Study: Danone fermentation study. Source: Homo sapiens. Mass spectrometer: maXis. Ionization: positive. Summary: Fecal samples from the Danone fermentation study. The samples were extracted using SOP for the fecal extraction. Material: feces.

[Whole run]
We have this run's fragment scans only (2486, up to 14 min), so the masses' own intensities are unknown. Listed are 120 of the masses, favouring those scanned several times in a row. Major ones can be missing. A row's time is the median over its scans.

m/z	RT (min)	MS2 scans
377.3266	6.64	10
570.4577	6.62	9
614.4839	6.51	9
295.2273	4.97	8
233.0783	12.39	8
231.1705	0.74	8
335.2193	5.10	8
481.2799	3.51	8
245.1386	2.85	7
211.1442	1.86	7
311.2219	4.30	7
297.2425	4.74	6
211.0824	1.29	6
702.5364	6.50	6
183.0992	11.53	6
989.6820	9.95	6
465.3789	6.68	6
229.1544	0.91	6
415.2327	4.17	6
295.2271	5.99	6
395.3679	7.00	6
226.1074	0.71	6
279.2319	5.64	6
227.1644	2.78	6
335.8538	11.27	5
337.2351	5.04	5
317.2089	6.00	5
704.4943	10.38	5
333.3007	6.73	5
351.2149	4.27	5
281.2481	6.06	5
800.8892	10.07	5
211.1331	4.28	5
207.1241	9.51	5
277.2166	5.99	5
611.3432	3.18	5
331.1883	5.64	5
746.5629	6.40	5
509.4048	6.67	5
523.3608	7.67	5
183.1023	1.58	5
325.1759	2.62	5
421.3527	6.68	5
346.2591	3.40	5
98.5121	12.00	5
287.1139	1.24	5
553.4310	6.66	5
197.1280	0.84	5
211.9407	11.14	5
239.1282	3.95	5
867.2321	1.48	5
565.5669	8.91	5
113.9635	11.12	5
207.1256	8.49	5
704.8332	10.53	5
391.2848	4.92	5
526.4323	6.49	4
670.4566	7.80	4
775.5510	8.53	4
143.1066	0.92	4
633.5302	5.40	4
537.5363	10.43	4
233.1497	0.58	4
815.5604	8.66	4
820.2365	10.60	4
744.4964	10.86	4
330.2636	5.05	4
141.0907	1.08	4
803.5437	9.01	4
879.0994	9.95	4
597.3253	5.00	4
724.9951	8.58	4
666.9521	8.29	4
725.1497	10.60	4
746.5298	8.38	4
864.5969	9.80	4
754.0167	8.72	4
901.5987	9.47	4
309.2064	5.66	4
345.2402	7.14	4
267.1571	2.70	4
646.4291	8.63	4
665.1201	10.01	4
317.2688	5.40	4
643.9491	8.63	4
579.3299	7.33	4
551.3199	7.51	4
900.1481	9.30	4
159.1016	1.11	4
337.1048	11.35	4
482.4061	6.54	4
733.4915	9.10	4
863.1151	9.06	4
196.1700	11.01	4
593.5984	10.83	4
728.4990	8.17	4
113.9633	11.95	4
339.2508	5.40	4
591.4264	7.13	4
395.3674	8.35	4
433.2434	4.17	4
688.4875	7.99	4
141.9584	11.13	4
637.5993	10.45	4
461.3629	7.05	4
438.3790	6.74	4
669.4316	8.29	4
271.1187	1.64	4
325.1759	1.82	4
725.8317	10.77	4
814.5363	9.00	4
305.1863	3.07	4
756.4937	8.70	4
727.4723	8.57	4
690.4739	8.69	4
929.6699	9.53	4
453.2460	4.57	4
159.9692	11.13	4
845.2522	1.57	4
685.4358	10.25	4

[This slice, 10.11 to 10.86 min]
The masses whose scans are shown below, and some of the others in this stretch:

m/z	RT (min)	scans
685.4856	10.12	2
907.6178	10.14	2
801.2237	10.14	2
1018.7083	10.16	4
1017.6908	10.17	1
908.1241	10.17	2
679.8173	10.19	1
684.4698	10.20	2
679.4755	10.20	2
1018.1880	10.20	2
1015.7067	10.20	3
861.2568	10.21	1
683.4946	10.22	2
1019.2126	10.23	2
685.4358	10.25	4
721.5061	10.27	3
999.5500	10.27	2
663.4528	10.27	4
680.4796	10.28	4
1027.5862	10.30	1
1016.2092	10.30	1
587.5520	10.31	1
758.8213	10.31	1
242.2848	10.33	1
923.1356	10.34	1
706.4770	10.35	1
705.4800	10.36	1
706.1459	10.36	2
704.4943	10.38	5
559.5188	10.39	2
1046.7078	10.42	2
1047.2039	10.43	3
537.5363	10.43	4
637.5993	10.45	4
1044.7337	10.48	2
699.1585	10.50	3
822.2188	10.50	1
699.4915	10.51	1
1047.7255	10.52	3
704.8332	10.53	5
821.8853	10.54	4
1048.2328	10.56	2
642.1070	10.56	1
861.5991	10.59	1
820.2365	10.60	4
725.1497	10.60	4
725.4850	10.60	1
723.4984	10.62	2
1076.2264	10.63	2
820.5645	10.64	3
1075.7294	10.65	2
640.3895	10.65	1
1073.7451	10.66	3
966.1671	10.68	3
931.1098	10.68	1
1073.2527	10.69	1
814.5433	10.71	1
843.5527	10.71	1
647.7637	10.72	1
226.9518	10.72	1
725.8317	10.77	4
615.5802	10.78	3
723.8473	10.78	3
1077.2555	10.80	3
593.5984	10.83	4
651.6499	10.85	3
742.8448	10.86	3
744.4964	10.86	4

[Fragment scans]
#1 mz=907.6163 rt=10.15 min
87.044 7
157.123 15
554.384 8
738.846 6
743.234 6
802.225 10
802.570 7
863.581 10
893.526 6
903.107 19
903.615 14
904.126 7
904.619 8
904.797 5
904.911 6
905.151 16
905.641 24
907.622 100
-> Low-mass fragments fit 157.123 C9H17O2+, 87.044 C4H7O2+.

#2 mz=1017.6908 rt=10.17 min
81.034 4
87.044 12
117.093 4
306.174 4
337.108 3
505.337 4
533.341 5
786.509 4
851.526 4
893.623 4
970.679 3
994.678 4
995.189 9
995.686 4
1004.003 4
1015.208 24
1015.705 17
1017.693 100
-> Low-mass fragments fit 87.044 C4H7O2+, 81.034 C5H5O+.

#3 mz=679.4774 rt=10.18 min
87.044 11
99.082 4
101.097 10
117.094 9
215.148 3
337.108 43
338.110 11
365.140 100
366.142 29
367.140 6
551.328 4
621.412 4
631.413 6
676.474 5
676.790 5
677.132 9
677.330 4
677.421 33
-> Low-mass fragments fit 101.097 C6H13O+, 87.044 C4H7O2+.

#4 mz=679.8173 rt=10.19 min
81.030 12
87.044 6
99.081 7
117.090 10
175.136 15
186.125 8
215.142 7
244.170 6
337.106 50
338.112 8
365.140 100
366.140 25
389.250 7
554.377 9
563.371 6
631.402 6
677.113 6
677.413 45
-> Low-mass fragments fit 99.081 C6H11O+, 87.044 C4H7O2+.

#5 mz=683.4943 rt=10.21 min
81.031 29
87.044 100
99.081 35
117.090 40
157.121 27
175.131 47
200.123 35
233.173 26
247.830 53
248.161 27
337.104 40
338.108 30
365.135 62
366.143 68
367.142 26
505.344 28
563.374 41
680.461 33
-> Low-mass fragments fit 99.081 C6H11O+, 87.044 C4H7O2+.

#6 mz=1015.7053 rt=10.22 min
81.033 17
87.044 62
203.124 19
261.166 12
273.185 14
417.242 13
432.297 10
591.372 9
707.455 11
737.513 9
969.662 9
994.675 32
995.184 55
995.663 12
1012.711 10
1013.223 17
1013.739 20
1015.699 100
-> Losses from the precursor: C2H6O to 969.662. Low-mass fragments fit 87.044 C4H7O2+.

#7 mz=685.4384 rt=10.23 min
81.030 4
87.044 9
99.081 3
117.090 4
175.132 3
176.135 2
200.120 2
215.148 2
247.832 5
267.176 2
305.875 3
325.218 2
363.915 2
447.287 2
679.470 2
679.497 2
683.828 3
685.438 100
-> Tentative composition C42H63NaO4P+. Another ion of the same compound would help confirm this.

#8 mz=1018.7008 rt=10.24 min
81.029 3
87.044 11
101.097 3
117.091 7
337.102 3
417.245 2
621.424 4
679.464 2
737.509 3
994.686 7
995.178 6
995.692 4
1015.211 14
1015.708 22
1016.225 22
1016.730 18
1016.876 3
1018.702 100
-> Low-mass fragments fit 117.091 C6H13O2+, 87.044 C4H7O2+.

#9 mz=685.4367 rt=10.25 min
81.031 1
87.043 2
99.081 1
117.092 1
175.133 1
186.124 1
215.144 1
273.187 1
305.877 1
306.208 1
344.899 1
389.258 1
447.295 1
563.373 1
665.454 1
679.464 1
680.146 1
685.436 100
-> Tentative composition C42H63NaO4P+. Another ion of the same compound would help confirm this.

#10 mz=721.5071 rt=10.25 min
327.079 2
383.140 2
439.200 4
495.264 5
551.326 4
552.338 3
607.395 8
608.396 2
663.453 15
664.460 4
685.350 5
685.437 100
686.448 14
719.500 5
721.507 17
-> Tentative composition C44H70N2O4P+. Another ion of the same compound would help confirm this. Some main peaks are unassigned, so the spectrum may be mixed.

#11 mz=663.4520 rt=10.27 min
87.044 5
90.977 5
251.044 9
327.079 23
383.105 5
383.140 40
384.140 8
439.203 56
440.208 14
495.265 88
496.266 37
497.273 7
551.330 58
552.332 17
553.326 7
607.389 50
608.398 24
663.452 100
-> Level 2: Tris(2,4-di-tert-butylphenyl)phosphate | C42H63O4P | [M+H]+ | CC(C)(C)c1ccc(OP(=O)(Oc2ccc(C(C)(C)C)cc2C(C)(C)C)Oc2ccc(C(C)(C)C)cc2C(C)(C)C)c(C(C)(C)C)c1 Regioisomers cannot be ruled out by MS2.
Peaks:
- 383.140 = C22H24O4P+
- 439.203 = C26H32O4P+
- 495.265 = C30H40O4P+
- 551.330 = C34H48O4P+
- 607.389 = C38H56O4P+ (loss of C4H8)
- 608.398 = C38H57O4P+•
- 663.452 = precursor

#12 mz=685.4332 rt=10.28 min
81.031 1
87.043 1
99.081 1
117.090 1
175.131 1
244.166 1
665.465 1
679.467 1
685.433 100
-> Elutes with scan 11, and the two masses fit one molecule, C42H63O4P, as [M+H]+ there and [M+Na]+ here. That would make the ion C42H63NaO4P+.

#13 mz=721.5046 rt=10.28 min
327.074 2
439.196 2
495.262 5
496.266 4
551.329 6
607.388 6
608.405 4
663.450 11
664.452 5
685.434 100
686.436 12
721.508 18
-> Tentative composition C44H70N2O4P+. Another ion of the same compound would help confirm this. Some main peaks are unassigned, so the spectrum may be mixed.

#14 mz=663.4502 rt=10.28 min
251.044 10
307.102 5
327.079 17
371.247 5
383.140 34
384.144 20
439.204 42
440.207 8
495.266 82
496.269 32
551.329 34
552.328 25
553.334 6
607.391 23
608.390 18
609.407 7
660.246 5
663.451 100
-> [M+H]+ of C42H63O4P, probably Tris(2,4-di-tert-butylphenyl)phosphate, CC(C)(C)c1ccc(OP(=O)(Oc2ccc(C(C)(C)C)cc2C(C)(C)C)Oc2ccc(C(C)(C)C)cc2C(C)(C)C)c(C(C)(C)C)c1. Confidence 0.81. Class: Organic phosphoric acids and derivatives.
Possible structures for C42H63O4P [M+H]+ (probability):
- Tris(2,4-di-tert-butylphenyl)phosphate, CC(C)(C)c1ccc(OP(=O)(Oc2ccc(C(C)(C)C)cc2C(C)(C)C)Oc2ccc(C(C)(C)C)cc2C(C)(C)C)c(C(C)(C)C)c1 81%
- something else 19%
Peaks:
- 383.140 = C22H24O4P+
- 439.204 = C26H32O4P+
- 495.266 = C30H40O4P+
- 551.329 = C34H48O4P+
- 607.391 = C38H56O4P+ (loss of C4H8)
- 609.407 = C38H58O4P+ (loss of C4H6)
- 663.451 = precursor

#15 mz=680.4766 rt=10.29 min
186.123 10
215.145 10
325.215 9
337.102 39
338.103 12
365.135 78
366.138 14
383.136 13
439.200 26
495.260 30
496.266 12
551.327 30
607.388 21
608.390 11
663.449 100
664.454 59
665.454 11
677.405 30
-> Appears at about the same time as scan 11, and together they fit one molecule, C42H63O4P, as [M+H]+ there and [M+NH4]+ here. That would make the ion C42H67NO4P+.

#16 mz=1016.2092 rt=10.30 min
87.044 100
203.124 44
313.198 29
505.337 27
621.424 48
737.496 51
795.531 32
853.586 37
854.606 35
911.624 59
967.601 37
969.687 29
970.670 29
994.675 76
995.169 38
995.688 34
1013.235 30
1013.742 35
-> Low-mass fragments fit 87.044 C4H7O2+.

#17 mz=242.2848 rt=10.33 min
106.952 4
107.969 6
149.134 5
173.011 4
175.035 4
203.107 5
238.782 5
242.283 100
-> Tentative composition C16H36N+.

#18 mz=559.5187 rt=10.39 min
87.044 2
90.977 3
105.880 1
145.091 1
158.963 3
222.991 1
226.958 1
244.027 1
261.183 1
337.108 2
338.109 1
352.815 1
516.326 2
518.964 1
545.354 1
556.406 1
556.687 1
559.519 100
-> Composition C34H68N2NaO2+; not identified further. Another ion of the same compound would help confirm this.

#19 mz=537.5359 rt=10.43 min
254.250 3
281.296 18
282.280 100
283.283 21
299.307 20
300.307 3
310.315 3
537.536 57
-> Tentatively N-[2-(hexadecanoylamino)ethyl]hexadecanamide, CCCCCCCCCCCCCCCC(=O)NCCNC(=O)CCCCCCCCCCCCCCC or a related isomer (C34H68N2O2, [M+H]+). Confidence 0.68. Class: Fatty Acyls.
Peaks:
- 281.296 = C18H37N2+
- 282.280 = C18H36NO+
- 299.307 = C18H39N2O+
- 537.536 = precursor

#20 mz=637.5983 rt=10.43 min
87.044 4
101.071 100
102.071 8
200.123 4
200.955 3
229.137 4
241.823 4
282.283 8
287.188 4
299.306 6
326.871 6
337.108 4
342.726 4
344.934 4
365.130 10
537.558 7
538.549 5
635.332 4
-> Likely inorganic or metal-containing ion. This scan alone may not settle the call. Confidence 0.75.

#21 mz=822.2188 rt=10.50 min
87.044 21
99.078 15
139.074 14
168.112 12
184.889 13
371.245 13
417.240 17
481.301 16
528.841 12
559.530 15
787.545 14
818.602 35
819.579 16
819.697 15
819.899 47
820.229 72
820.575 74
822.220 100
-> Low-mass fragments fit 168.112 C8H14N3O+, 87.044 C4H7O2+.

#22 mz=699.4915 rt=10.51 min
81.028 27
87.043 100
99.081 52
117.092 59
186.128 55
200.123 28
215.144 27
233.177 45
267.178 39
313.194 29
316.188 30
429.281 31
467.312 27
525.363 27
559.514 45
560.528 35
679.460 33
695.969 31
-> Low-mass fragments fit 99.081 C6H11O+, 87.043 C4H7O2+.

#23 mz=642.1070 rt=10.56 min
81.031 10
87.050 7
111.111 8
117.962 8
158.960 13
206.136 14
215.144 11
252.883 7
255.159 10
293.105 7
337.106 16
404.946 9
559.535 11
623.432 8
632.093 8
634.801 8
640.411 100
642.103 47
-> No annotation.

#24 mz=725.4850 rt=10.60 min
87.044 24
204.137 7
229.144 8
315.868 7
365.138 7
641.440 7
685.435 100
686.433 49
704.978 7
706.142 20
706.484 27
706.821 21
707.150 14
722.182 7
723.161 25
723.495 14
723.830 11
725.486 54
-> Tentative composition C40H69O11+.

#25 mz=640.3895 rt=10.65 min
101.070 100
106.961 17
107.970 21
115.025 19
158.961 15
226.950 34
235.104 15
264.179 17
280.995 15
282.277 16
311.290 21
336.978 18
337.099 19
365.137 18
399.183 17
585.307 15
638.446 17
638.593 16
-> Low-mass fragments fit 101.070 C4H9N2O+.

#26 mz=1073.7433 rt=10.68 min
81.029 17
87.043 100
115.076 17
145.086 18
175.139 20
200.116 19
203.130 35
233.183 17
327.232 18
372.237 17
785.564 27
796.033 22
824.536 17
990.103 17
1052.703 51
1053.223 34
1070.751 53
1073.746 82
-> Low-mass fragments fit 115.076 C6H11O2+, 87.043 C4H7O2+.

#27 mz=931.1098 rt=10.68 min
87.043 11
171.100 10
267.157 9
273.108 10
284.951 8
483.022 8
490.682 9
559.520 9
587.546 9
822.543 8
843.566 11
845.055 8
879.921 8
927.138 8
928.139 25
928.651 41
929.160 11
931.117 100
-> Unknown.

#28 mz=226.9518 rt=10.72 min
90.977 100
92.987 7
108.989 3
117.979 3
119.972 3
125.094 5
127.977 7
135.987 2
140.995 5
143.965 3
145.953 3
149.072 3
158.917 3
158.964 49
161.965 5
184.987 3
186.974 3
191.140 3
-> Likely salt cluster ion. Confidence 0.97.

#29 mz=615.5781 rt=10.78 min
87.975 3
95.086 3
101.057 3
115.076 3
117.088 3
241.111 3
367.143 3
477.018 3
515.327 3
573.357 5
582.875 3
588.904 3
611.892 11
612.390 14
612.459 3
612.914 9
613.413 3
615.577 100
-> Tentative composition C38H76N2NaO2+. Another ion of the same compound would help confirm this.

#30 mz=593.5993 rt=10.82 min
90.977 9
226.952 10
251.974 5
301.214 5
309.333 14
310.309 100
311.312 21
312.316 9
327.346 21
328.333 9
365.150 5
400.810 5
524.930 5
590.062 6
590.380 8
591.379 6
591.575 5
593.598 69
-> Tentatively CCCCCCCCCCCCCCCCCC(=O)NCCNC(=O)CCCCCCCCCCCCCCCCC or a related isomer (C38H76N2O2, [M+H]+). Confidence 0.68.
Peaks:
- 310.309 = C20H40NO+
- 593.598 = precursor

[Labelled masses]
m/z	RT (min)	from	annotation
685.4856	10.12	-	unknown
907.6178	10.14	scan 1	unknown
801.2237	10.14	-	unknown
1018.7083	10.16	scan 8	unknown
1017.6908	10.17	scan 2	unknown
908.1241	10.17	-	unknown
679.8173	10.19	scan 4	unknown
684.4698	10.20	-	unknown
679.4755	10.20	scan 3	unknown
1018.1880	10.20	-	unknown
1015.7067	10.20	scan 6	unknown
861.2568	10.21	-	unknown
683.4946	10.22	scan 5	unknown
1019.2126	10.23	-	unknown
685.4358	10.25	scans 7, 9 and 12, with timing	probably [M+Na]+ of the molecule that gives 663.4528 (putatively Tris(2,4-di-tert-butylphenyl)phosphate), usually a lab contaminant
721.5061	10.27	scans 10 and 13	tentatively C44H70N2O4P+ (the spectrum may be mixed)
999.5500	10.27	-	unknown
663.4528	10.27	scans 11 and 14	putatively Tris(2,4-di-tert-butylphenyl)phosphate, C42H63O4P [M+H]+, usually a lab contaminant
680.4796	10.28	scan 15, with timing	probably [M+NH4]+ of the molecule that gives 663.4528 (putatively Tris(2,4-di-tert-butylphenyl)phosphate), usually a lab contaminant
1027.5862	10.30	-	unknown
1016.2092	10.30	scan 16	unknown
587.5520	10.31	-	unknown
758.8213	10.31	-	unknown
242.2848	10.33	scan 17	tentatively C16H36N+
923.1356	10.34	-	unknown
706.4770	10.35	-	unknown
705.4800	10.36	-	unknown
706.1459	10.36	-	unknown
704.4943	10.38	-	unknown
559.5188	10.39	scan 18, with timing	probably [M+Na]+ of the molecule that gives 537.5363 (tentatively N-[2-(hexadecanoylamino)ethyl]hexadecanamide or an isomer), usually a lab contaminant
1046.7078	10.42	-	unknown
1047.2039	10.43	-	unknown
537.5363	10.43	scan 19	tentatively N-[2-(hexadecanoylamino)ethyl]hexadecanamide or an isomer, C34H68N2O2 [M+H]+, usually a lab contaminant
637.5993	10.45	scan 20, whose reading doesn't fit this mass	unknown
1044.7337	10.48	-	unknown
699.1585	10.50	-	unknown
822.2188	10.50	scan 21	unknown
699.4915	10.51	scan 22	unknown
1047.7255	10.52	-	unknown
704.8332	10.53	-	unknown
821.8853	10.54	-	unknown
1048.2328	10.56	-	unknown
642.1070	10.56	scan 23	unknown
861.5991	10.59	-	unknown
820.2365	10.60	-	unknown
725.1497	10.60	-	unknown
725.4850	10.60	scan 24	tentatively C40H69O11+
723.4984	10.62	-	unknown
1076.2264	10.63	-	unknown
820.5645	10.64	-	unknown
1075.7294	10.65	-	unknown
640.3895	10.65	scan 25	unknown
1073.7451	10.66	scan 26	unknown
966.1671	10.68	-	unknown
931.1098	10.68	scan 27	unknown
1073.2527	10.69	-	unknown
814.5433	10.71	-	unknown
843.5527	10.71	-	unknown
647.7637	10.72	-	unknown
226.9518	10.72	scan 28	probably a salt cluster ion
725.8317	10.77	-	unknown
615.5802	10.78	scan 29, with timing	probably [M+Na]+ of the molecule that gives 593.5984 (C38H76N2O2), usually a lab contaminant
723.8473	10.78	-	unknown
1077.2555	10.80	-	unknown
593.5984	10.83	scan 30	tentatively CCCCCCCCCCCCCCCCCC(=O)NCCNC(=O)CCCCCCCCCCCCCCCCC or an isomer, C38H76N2O2 [M+H]+, usually a lab contaminant
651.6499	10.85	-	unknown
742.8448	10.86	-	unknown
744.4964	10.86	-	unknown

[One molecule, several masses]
- At 10.27 min, 3 masses probably come from one molecule, putatively Tris(2,4-di-tert-butylphenyl)phosphate (C42H63O4P), usually a lab contaminant: 663.4528 [M+H]+, 685.4358 [M+Na]+ and 680.4796 [M+NH4]+.
- At 10.43 min, 2 masses probably come from one molecule, tentatively N-[2-(hexadecanoylamino)ethyl]hexadecanamide or an isomer (C34H68N2O2), usually a lab contaminant: 537.5363 [M+H]+ and 559.5188 [M+Na]+.
- At 10.83 min, 2 masses probably come from one molecule, tentatively CCCCCCCCCCCCCCCCCC(=O)NCCNC(=O)CCCCCCCCCCCCCCCCC or an isomer (C38H76N2O2), usually a lab contaminant: 593.5984 [M+H]+ and 615.5802 [M+Na]+.